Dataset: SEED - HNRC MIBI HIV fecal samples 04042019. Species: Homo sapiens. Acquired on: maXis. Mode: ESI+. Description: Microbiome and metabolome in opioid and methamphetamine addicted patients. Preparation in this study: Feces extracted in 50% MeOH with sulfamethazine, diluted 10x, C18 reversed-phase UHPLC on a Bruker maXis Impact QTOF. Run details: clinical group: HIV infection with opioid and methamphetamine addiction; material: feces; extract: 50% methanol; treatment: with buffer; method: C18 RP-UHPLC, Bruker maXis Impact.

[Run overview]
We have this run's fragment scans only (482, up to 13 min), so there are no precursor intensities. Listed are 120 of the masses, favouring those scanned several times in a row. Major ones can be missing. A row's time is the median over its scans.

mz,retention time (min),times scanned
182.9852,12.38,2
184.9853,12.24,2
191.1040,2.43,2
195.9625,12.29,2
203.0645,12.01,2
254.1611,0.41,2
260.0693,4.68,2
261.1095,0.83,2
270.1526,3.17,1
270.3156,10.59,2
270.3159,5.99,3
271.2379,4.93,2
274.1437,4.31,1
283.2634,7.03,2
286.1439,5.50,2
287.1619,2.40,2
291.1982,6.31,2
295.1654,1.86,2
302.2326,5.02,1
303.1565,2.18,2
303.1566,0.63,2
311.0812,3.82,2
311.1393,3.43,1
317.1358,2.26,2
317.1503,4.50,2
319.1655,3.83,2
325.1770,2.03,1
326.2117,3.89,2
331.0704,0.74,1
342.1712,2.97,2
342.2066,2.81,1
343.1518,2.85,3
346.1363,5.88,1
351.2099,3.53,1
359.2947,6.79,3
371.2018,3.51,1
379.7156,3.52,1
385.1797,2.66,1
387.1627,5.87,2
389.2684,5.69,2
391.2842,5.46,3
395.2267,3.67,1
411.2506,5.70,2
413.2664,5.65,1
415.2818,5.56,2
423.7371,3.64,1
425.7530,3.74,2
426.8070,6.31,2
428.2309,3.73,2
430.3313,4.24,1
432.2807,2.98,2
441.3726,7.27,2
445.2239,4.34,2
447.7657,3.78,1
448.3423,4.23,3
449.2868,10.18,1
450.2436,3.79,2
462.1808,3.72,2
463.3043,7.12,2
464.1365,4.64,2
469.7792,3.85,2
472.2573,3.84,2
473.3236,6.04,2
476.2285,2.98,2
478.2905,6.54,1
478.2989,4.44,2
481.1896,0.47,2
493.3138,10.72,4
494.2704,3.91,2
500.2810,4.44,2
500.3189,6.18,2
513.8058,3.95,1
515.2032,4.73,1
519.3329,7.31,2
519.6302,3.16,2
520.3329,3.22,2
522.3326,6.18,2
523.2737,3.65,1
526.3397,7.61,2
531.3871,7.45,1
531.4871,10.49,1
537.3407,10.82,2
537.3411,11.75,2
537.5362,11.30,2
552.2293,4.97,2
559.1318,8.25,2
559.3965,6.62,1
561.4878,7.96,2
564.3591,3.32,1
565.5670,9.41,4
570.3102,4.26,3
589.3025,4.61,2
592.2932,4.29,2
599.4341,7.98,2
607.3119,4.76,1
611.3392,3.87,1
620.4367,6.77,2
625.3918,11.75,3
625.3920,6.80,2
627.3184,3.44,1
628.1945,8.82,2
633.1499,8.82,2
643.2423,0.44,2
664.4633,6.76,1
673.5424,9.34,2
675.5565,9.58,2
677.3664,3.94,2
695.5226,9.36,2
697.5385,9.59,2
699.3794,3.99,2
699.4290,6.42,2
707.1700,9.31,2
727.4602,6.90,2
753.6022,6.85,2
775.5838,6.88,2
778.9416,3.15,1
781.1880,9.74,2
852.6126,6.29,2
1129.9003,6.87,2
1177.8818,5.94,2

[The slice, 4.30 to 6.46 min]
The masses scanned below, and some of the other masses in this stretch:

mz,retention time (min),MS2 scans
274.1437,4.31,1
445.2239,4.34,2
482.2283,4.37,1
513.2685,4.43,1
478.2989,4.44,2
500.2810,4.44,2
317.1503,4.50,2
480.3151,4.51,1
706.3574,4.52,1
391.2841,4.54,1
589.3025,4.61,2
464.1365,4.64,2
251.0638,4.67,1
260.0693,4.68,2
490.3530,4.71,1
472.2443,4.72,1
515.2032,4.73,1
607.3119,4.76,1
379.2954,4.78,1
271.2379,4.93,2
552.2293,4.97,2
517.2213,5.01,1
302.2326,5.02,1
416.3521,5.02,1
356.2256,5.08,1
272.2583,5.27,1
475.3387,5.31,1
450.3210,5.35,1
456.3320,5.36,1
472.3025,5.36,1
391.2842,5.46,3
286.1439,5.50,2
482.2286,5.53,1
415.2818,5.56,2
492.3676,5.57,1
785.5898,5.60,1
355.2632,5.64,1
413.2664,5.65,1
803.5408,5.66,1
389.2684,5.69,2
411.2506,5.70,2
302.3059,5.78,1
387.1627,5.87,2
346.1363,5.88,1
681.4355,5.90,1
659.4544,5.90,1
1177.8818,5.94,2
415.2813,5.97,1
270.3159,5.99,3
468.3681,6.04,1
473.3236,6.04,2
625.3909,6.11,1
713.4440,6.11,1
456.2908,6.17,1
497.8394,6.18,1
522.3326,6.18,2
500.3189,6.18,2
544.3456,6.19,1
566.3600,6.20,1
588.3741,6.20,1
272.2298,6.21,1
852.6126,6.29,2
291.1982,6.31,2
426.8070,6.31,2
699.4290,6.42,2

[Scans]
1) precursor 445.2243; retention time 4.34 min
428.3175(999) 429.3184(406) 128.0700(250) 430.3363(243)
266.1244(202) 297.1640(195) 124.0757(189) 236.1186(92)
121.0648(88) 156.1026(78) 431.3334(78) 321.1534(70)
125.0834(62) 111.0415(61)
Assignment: Low-mass fragments fit 124.0757 C7H10NO+, 121.0648 C8H9O+. No confident formula. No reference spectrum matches.

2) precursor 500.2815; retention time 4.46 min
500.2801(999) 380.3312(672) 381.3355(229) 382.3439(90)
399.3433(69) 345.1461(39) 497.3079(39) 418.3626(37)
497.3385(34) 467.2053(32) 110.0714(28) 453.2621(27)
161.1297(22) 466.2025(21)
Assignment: Ion formula probably C27H43NNaO4S+.

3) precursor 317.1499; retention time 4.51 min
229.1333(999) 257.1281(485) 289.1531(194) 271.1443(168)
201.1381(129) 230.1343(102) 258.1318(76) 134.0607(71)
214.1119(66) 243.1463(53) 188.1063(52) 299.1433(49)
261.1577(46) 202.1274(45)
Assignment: Ion C17H21N2O4+, likely [M+H]+ of C17H20N2O4; structure open.
Peak assignments:
  289.1531 C16H21N2O3+ loss of CO
  271.1443 C16H19N2O2+ loss of CH2O2
  257.1281 C15H17N2O2+ loss of C2H4O2
  229.1333 C14H17N2O+ loss of C3H4O3
  201.1381 C13H17N2+
  188.1063 C12H14NO+
  134.0607 C8H8NO+

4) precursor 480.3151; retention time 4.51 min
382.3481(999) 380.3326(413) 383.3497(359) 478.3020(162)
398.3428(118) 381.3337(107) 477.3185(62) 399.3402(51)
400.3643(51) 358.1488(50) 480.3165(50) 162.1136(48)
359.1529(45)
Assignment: Ion formula probably C27H46NO4S+. This scan alone may not settle the call.

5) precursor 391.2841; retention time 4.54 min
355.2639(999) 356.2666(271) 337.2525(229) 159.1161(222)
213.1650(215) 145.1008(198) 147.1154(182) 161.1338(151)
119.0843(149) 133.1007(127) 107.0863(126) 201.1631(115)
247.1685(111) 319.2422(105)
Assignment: Ion C24H39O4+, likely [M+H]+ of C24H38O4; structure open. Likely class: Steroids and steroid derivatives.
Peak assignments:
  355.2639 C24H35O2+ loss of 2 H2O
  337.2525 C24H33O+ loss of 3 H2O
  319.2422 C24H31+
  247.1685 C16H23O2+
  201.1631 C15H21+
  159.1161 C12H15+
  145.1008 C11H13+
  133.1007 C10H13+
  119.0843 C9H11+
  107.0863 C8H11+
Possible structures for C24H38O4 [M+H]+ (probability):
  3beta,6beta-Dihydroxychol-4-en-24-oic Acid, CC(CCC(=O)O)C1CCC2C3CC(O)C4=CC(O)CCC4(C)C3CCC12C 6%
  3beta,7beta-Dihydroxychol-5-en-24-oic Acid, CC(CCC(=O)O)C1CCC2C3C(O)C=C4CC(O)CCC4(C)C3CCC12C 6%
  something else 88%

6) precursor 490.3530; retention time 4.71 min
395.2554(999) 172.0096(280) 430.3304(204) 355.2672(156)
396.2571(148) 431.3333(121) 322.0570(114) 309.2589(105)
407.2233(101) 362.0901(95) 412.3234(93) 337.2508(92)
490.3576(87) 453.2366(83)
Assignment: Ion formula probably C29H48NO5+.

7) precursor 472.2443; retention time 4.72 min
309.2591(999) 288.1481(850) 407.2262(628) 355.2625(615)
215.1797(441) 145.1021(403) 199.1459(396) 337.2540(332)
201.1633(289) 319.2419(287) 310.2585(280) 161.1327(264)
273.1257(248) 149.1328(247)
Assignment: Low-mass fragments fit 161.1327 C12H17+, 149.1328 C11H17+. No confident formula. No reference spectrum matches.

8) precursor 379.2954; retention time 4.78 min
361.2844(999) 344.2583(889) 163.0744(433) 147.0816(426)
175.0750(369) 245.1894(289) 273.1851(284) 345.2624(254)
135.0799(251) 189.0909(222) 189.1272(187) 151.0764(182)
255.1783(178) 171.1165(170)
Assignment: Ion formula probably C22H39N2O3+.
Peak assignments:
  361.2844 C22H37N2O2+ loss of H2O
  344.2583 C22H34NO2+ loss of H2O + NH3
  245.1894 C17H25O+
  189.1272 C13H17O+
  189.0909 C12H13O2+
  175.0750 C11H11O2+
  171.1165 C13H15+
  163.0744 C10H11O2+
  135.0799 C9H11O+

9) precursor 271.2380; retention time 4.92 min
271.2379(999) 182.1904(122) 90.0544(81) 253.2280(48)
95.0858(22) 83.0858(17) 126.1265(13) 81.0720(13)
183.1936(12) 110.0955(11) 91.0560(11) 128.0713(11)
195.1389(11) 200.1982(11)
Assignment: Ion formula probably C15H31N2O2+.
Peak assignments:
  271.2379 C15H31N2O2+ precursor
  253.2280 C15H29N2O+ loss of H2O
  182.1904 C12H24N+ loss of C3H7NO2
  128.0713 C6H10NO2+
  126.1265 C8H16N+
  110.0955 C7H12N+
  95.0858 C7H11+
  90.0544 C3H8NO2+
  83.0858 C6H11+

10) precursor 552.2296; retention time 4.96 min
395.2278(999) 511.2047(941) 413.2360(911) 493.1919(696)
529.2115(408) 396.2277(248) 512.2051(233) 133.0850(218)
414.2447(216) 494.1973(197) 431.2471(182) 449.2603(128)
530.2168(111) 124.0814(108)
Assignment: Formula candidates: C20H40N3NaO11P+ 0.24. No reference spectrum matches.

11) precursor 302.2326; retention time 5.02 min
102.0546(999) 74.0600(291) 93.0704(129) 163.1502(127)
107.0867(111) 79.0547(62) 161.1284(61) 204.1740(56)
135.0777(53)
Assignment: Ion C16H32NO4+, likely [M+H]+ of C16H31NO4; structure open. Likely class: Carboxylic acids and derivatives.
Peak assignments:
  204.1740 C14H22N+
  102.0546 C4H8NO2+
  93.0704 C7H9+
  79.0547 C6H7+
  74.0600 C3H8NO+

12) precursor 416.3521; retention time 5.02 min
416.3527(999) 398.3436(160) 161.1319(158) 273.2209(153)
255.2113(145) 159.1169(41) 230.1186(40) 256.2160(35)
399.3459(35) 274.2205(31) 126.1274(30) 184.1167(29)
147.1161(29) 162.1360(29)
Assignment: [M+H]+ of C27H45NO2, probably Tomatidine, CC1CCC2(NC1)OC1CC3C4CCC5CC(O)CCC5(C)C4CCC3(C)C1C2C.
Peak assignments:
  416.3527 C27H46NO2+ precursor
  273.2209 C19H29O+
  255.2113 C19H27+
  161.1319 C12H17+
  159.1169 C12H15+
  147.1161 C11H15+
  126.1274 C8H16N+
Possible structures for C27H45NO2 [M+H]+ (probability):
  Tomatidine, CC1CCC2(NC1)OC1CC3C4CCC5CC(O)CCC5(C)C4CCC3(C)C1C2C 88%
  something else 12%

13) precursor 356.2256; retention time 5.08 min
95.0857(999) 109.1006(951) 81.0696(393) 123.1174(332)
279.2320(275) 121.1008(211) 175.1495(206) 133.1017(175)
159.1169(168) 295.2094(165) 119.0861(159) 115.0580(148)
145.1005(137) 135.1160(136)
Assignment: Composition C19H34NO3S+; not identified further.
Peak assignments:
  295.2094 C18H31OS+ loss of CH3NO2
  279.2320 C18H31O2+ loss of CH3NOS
  159.1169 C12H15+
  145.1005 C11H13+
  135.1160 C10H15+
  133.1017 C10H13+
  123.1174 C9H15+
  121.1008 C9H13+
  119.0861 C9H11+
  115.0580 C6H11S+
  109.1006 C8H13+
  95.0857 C7H11+
  81.0696 C6H9+

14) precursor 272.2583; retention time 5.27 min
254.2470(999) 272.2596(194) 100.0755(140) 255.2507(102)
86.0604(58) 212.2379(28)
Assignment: Ion C16H34NO2+, likely [M+H]+ of C16H33NO2; structure open.
Peak assignments:
  272.2596 C16H34NO2+ precursor
  254.2470 C16H32NO+ loss of H2O
  100.0755 C5H10NO+
  86.0604 C4H8NO+
Possible structures for C16H33NO2 [M+H]+ (probability):
  CCCCCCCCCCCCN1CCOC(O)C1 (in silico) 11%
  something else 89%

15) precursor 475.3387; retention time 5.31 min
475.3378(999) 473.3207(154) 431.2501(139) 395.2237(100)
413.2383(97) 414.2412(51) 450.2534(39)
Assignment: Composition C27H48NaO5+; not identified further. Another ion of the same compound would help confirm this.

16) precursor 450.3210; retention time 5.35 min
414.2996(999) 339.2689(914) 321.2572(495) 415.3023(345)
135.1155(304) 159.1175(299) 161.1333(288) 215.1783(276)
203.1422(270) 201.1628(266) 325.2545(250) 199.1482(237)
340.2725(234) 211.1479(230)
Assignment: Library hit: glycodeoxycholic acid; C26H43NO5; [M+H]+; CC(CCC(=O)NCC(=O)O)C1CCC2C3CCC4CC(O)CCC4(C)C3CC(O)C12C.
Peak assignments:
  414.2996 C26H40NO3+ loss of 2 H2O
  339.2689 C24H35O+
  321.2572 C24H33+
  215.1783 C16H23+
  211.1479 C16H19+
  203.1422 C14H19O+
  201.1628 C15H21+
  199.1482 C15H19+
  159.1175 C12H15+

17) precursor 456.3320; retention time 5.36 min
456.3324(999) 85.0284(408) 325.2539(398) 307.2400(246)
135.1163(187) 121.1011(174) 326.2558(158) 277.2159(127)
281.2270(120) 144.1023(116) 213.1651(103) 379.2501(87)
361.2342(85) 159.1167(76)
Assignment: CAR 18:2;O2, C25H45NO6, [M+H]+; acylcarnitine by its class-specific fragments. The places of the oxygens and of any double bond are not determined.
Peak assignments:
  456.3324 C25H46NO6+ precursor
  277.2159 C18H29O2+
  159.1167 C12H15+
  144.1023 C7H14NO2+
  135.1163 C10H15+
  121.1011 C9H13+
  85.0284 C4H5O2+

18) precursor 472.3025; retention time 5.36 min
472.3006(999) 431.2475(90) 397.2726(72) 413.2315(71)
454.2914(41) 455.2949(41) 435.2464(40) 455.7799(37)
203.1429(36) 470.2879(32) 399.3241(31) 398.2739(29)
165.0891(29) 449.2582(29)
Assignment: Comes out with scan 16, and the two masses fit one molecule, C26H43NO5, as [M+H]+ there and [M+Na]+ here. So this ion is probably C26H43NNaO5+.

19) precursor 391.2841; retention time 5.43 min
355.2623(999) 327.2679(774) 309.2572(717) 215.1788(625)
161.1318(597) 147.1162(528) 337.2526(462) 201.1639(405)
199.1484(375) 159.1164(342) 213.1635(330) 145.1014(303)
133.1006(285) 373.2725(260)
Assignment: C24H38O4, seen as [M+H]+. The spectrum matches 12-Ketolithocholic acid, CC(CCC(=O)O)C1CCC2C3CCC4CC(O)CCC4(C)C3CC(=O)C12C (MSI level 2).
Peak assignments:
  373.2725 C24H37O3+ loss of H2O
  355.2623 C24H35O2+ loss of 2 H2O
  337.2526 C24H33O+ loss of 3 H2O
  327.2679 C23H35O+ loss of CH2O2 + H2O
  309.2572 C23H33+
  215.1788 C16H23+
  213.1635 C16H21+
  201.1639 C15H21+
  199.1484 C15H19+
  161.1318 C12H17+
  159.1164 C12H15+
  147.1162 C11H15+
  145.1014 C11H13+
  133.1006 C10H13+

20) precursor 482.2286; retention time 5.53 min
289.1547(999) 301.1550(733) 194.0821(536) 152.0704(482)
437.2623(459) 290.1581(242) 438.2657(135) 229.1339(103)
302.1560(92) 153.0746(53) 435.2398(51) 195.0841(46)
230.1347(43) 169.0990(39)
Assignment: Ion C26H32N3O6+, likely [M+H]+ of C26H31N3O6; structure open.
Peak assignments:
  301.1550 C17H21N2O3+
  289.1547 C16H21N2O3+
  229.1339 C14H17N2O+
  152.0704 C8H10NO2+

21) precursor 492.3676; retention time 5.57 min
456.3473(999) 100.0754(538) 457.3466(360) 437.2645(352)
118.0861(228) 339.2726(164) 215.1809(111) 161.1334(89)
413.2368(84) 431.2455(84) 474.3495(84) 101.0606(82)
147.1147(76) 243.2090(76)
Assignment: Neutral losses: 2 H2O to 456.3473. Low-mass fragments fit 118.0861 C5H12NO2+, 100.0754 C5H10NO+. No confident formula. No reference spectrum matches.

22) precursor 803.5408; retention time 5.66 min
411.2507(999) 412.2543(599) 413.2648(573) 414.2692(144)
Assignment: Ion formula probably C48H76NaO8+. This scan alone may not settle the call.
Peak assignments:
  413.2648 C24H38NaO4+

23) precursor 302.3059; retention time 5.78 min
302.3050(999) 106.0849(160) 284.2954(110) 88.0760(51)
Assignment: Composition C18H40NO2+; not identified further.
Peak assignments:
  302.3050 C18H40NO2+ precursor
  284.2954 C18H38NO+ loss of H2O

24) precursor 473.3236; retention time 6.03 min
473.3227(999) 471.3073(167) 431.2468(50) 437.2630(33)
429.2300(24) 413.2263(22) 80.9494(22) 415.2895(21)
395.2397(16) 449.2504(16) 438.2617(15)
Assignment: Ion formula probably C27H46NaO5+. This scan alone may not settle the call.

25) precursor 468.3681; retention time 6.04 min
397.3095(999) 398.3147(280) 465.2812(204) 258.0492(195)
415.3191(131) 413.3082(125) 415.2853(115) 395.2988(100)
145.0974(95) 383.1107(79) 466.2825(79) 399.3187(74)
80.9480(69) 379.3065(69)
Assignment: [M+NH4]+ of C27H46O5, probably trihydroxycholestanoic acid, CC(CCCC(C)C1CCC2C3C(O)CC4CC(O)CCC4(C)C3CC(O)C12C)C(=O)O. Likely class: Steroids and steroid derivatives. This scan alone may not settle the call.
Peak assignments:
  415.3191 C27H43O3+ loss of 2 H2O + NH3
  397.3095 C27H41O2+
Possible structures for C27H46O5 [M+NH4]+ (probability):
  trihydroxycholestanoic acid, CC(CCCC(C)C1CCC2C3C(O)CC4CC(O)CCC4(C)C3CC(O)C12C)C(=O)O 72%
  CC(CCCC(C)C1CC(O)C2C3C(O)CC4CC(O)CCC4(C)C3CCC12C)C(=O)O 3%
  something else 25%

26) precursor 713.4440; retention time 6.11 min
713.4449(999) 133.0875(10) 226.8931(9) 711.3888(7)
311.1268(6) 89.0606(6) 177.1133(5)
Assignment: Composition C36H66NaO12+; not identified further. Another ion of the same compound would help confirm this.

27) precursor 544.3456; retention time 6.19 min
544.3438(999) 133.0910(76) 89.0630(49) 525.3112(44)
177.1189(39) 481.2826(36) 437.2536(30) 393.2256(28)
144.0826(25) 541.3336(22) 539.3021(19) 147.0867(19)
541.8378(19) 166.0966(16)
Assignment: Low-mass fragments fit 166.0966 C8H12N3O+. No confident formula. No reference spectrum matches.

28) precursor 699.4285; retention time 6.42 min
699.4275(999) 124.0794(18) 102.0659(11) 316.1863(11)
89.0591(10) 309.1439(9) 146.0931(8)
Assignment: Composition C35H64NaO12+; not identified further. Another ion of the same compound would help confirm this.

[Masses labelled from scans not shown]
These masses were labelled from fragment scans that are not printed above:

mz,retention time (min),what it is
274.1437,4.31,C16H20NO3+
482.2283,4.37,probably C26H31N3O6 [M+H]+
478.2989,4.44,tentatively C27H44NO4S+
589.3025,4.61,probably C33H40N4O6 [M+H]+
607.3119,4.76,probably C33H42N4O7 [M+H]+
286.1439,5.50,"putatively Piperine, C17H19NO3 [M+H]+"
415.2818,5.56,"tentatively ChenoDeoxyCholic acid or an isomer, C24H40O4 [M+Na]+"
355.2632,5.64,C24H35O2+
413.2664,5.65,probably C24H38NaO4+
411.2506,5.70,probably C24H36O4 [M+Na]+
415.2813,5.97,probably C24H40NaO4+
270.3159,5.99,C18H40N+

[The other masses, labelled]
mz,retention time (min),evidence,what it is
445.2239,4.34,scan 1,unlabelled
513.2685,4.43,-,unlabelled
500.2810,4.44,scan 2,tentatively C27H43NNaO4S+
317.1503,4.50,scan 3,probably C17H20N2O4 [M+H]+
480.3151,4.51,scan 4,tentatively C27H46NO4S+
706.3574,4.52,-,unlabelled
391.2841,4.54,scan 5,probably C24H38O4 [M+H]+
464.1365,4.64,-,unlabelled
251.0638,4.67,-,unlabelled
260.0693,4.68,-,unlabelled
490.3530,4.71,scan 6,tentatively C29H48NO5+
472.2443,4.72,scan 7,unlabelled
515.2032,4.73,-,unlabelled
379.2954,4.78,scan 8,tentatively C22H39N2O3+
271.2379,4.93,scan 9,tentatively C15H31N2O2+
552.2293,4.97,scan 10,unlabelled
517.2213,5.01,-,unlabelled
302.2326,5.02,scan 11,probably C16H31NO4 [M+H]+
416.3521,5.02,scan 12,"likely Tomatidine, C27H45NO2 [M+H]+"
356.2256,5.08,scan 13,C19H34NO3S+
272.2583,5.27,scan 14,probably C16H33NO2 [M+H]+
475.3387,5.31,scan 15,probably C27H48NaO5+
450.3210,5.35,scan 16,"putatively glycodeoxycholic acid, C26H43NO5 [M+H]+"
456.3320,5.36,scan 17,"CAR 18:2;O2, C25H45NO6 [M+H]+"
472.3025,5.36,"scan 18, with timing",probably [M+Na]+ of the molecule that gives 450.3210 (putatively glycodeoxycholic acid)
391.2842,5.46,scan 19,"putatively 12-Ketolithocholic acid, C24H38O4 [M+H]+"
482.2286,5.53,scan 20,probably C26H31N3O6 [M+H]+
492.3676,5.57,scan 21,unlabelled
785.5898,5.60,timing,probably [2M+H]+ of the molecule that gives 415.2818 (tentatively ChenoDeoxyCholic acid or an isomer)
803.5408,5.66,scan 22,tentatively C48H76NaO8+
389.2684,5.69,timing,probably [M+H]+ of the molecule that gives 411.2506 (C24H36O4)
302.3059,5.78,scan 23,C18H40NO2+
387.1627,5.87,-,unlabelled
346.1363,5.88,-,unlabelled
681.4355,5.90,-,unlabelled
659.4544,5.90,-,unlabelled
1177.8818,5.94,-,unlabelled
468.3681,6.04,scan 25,"likely trihydroxycholestanoic acid, C27H46O5 [M+NH4]+"
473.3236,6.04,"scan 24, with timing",probably [M+Na]+ of the molecule that gives 468.3681 (likely trihydroxycholestanoic acid)
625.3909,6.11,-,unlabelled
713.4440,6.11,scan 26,probably C36H66NaO12+
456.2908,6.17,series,"probably a PEG-type polymer or detergent, in a series 44.026 Da apart in neutral mass"
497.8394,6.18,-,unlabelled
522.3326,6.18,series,"probably a PEG-type polymer or detergent, in a series 44.026 Da apart in neutral mass"
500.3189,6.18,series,"probably a PEG-type polymer or detergent, in a series 44.026 Da apart in neutral mass"
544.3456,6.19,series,"probably a PEG-type polymer or detergent, in a series 44.026 Da apart in neutral mass"
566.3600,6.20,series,"probably a PEG-type polymer or detergent, in a series 44.026 Da apart in neutral mass"
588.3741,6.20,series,"probably a PEG-type polymer or detergent, in a series 44.026 Da apart in neutral mass"
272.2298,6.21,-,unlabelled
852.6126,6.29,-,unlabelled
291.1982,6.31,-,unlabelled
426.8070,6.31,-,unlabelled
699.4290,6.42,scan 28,probably C35H64NaO12+

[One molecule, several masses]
- At 5.35 min, 2 masses probably come from one molecule, putatively glycodeoxycholic acid (C26H43NO5): 450.3210 [M+H]+ and 472.3025 [M+Na]+.
- At 5.56 min, 2 masses probably come from one molecule, tentatively ChenoDeoxyCholic acid or an isomer (C24H40O4): 415.2818 [M+Na]+ and 785.5898 [2M+H]+.
- At 5.70 min, 2 masses probably come from one molecule, C24H36O4: 411.2506 [M+Na]+ and 389.2684 [M+H]+.
- At 6.04 min, 2 masses probably come from one molecule, likely trihydroxycholestanoic acid (C27H46O5): 468.3681 [M+NH4]+ and 473.3236 [M+Na]+.